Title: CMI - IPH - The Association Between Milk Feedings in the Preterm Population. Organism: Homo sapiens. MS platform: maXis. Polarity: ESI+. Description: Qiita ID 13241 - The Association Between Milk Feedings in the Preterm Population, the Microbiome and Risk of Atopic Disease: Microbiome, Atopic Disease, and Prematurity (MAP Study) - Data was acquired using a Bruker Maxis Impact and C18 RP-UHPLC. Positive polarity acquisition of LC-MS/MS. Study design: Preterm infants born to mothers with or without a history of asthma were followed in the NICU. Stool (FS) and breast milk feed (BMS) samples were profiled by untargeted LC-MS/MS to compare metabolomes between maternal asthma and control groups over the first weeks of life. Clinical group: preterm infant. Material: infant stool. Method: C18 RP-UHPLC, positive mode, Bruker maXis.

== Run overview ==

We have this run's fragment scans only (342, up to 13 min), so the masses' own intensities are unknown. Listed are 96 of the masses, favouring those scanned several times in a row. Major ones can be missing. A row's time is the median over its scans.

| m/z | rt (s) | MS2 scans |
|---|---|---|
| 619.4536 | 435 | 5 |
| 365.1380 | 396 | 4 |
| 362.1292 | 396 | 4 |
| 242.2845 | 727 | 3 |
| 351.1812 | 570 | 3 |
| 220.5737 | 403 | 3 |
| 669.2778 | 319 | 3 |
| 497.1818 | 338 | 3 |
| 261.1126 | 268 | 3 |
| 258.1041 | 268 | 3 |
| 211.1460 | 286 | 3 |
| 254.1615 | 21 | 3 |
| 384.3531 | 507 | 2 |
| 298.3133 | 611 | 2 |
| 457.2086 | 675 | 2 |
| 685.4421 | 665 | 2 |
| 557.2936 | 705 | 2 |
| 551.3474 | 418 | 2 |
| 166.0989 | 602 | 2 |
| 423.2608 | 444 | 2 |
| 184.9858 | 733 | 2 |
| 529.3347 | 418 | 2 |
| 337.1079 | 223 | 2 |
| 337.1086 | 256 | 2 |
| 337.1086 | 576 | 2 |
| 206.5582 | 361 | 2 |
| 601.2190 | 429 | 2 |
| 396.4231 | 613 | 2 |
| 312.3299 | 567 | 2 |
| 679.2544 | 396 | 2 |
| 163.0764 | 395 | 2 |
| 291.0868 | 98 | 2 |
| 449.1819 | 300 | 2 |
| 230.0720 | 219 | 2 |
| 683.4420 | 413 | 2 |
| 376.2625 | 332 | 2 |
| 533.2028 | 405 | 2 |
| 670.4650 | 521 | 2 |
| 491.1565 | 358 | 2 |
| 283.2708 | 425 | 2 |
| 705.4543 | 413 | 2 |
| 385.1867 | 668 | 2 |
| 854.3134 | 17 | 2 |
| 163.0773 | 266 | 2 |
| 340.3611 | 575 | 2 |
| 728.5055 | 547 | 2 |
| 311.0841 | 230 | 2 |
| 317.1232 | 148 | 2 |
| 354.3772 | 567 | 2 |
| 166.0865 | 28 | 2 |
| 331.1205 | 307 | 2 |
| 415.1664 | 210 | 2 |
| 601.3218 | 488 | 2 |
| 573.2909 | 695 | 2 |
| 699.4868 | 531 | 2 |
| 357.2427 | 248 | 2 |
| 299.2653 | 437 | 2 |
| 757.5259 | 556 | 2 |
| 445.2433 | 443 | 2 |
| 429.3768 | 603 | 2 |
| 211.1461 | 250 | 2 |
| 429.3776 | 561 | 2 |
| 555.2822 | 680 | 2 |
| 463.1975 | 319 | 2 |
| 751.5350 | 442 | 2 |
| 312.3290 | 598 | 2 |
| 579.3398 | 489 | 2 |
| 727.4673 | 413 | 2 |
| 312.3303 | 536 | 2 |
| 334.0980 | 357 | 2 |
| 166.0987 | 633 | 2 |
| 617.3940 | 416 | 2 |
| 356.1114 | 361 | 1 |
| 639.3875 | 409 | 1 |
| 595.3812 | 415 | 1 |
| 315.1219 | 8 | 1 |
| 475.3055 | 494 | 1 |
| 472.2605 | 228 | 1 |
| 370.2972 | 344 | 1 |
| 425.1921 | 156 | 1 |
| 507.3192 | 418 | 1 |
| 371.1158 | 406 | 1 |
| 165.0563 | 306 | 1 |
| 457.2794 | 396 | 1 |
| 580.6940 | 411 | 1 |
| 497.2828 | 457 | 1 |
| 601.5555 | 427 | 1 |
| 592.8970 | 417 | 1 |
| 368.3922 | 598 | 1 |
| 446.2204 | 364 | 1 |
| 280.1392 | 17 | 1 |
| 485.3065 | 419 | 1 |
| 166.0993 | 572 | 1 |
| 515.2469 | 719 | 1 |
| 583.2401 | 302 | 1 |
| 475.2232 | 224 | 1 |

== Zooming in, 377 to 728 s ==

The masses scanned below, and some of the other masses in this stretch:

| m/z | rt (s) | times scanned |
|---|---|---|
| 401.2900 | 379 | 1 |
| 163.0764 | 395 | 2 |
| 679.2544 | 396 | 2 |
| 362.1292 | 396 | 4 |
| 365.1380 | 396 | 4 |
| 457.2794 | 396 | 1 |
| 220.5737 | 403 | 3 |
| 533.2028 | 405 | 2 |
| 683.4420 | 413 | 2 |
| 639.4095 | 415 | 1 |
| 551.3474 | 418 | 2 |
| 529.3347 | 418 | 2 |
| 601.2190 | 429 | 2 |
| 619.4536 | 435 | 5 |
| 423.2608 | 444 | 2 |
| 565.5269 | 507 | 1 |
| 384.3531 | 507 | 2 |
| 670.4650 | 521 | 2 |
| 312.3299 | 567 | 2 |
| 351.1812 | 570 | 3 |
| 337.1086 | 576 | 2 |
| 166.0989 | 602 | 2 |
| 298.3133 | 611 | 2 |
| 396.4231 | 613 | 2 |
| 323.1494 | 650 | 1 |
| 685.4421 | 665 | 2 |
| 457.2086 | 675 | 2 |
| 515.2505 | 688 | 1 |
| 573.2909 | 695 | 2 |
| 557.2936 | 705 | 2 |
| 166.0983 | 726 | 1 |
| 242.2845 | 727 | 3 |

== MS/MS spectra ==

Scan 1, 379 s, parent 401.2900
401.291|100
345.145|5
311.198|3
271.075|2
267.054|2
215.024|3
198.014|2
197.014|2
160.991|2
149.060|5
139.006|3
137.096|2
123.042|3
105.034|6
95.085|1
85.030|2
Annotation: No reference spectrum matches. No formula scored well. Low-mass fragments fit 137.096 C9H13O+, 95.085 C7H11+.

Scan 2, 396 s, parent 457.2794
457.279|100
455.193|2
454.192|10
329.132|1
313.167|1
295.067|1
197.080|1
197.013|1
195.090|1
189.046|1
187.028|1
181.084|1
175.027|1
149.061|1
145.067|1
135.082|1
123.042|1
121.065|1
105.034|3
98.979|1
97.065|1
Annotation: Best ion formula, uncertain: C22H42NaO8+. A better scan would help confirm this.

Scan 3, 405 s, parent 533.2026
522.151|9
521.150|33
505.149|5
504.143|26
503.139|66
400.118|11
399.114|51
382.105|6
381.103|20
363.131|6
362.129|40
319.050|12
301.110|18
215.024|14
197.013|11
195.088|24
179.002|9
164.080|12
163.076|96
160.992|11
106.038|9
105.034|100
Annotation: Best ion formula, uncertain: C26H26FN8O4+. This spectrum alone may not be enough to confirm it.
Structure candidates for C26H25FN8O4 [M+H]+, most likely first:
C#CCN(Cc1cc2c(=O)[nH]c(C)nc2cc1C)c1ccc(C(=O)NC(CCc2nn[nH]n2)C(=O)O)c(F)c1: 36%
not listed: 64%

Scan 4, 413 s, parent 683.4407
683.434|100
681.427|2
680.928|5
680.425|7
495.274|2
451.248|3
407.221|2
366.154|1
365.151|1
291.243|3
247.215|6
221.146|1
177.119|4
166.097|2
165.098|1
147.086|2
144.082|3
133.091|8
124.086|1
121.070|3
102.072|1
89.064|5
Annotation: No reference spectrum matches. No formula scored well. Low-mass fragments fit 166.097 C8H12N3O+, 124.086 C6H10N3+.

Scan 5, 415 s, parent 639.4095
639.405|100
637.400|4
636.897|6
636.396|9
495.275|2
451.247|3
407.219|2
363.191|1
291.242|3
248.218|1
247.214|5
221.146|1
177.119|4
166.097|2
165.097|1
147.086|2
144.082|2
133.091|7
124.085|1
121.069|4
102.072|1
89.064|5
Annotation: Best ion formula, uncertain: C33H60NaO10+. A better scan would help confirm this.

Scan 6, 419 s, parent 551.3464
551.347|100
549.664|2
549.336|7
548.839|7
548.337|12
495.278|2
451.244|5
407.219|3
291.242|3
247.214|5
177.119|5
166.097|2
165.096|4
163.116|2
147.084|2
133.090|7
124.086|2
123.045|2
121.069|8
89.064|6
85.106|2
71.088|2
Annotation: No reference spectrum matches. No formula scored well. Low-mass fragments fit 166.097 C8H12N3O+.

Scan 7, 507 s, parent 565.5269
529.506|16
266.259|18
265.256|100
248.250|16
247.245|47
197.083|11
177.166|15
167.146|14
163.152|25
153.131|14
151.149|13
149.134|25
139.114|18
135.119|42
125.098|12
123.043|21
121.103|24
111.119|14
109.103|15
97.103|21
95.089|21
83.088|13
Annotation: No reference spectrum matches. No formula scored well. Neutral losses: 2 H2O to 529.506. Low-mass fragments fit 151.149 C11H19+.

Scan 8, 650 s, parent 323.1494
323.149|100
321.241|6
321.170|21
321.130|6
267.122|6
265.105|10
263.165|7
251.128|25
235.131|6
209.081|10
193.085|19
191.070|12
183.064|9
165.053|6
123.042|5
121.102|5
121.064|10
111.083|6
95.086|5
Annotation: Best ion formula, uncertain: C17H23O6+. A better scan would help confirm this.

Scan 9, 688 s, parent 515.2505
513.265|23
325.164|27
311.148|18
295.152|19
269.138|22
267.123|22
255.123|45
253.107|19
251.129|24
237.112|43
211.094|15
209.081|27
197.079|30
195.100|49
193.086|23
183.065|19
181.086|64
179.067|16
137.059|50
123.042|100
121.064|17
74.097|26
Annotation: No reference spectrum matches. No formula scored well. Low-mass fragments fit 74.097 C4H12N+.

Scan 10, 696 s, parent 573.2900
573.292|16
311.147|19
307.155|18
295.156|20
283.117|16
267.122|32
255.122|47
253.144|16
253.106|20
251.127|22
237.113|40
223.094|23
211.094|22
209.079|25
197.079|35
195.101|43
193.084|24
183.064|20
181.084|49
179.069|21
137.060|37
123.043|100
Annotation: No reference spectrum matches. Ranked ion formulas (unconfirmed): C26H46NaO12+ 0.09.

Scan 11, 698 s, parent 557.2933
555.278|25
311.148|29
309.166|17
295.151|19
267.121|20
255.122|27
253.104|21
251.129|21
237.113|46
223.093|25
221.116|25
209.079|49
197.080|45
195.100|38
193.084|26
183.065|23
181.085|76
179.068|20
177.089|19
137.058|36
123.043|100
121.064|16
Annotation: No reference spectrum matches. Ranked ion formulas (unconfirmed): C26H46NaO11+ 0.15.

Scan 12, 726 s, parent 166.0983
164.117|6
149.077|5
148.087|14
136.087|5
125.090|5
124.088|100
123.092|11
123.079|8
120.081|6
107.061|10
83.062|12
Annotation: Ion C8H12N3O+, likely [M+H]+ of C8H11N3O; structure open.

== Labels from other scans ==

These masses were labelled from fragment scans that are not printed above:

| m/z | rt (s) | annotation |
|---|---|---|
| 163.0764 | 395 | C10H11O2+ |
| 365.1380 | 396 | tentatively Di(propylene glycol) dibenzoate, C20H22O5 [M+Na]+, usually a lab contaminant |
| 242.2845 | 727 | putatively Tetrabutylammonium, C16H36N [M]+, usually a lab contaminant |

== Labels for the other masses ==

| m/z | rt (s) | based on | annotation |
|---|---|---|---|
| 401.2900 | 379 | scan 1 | no label |
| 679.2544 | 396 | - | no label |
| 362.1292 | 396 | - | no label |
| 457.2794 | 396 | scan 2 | tentatively C22H42NaO8+ |
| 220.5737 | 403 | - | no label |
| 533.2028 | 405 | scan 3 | tentatively C26H26FN8O4+ |
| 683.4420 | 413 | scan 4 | no label |
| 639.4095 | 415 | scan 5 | tentatively C33H60NaO10+ |
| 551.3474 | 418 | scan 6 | no label |
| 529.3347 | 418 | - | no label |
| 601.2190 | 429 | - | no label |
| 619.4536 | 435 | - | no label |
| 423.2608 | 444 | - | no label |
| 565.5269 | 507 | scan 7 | no label |
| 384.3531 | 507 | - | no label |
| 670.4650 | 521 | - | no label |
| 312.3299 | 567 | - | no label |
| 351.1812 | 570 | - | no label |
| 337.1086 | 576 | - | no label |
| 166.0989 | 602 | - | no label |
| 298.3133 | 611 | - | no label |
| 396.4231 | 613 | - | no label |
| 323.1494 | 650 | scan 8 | tentatively C17H23O6+ |
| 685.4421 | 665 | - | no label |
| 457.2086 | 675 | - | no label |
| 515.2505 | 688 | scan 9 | no label |
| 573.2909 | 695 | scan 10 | no label |
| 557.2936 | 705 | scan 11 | no label |
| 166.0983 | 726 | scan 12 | probably C8H11N3O [M+H]+ |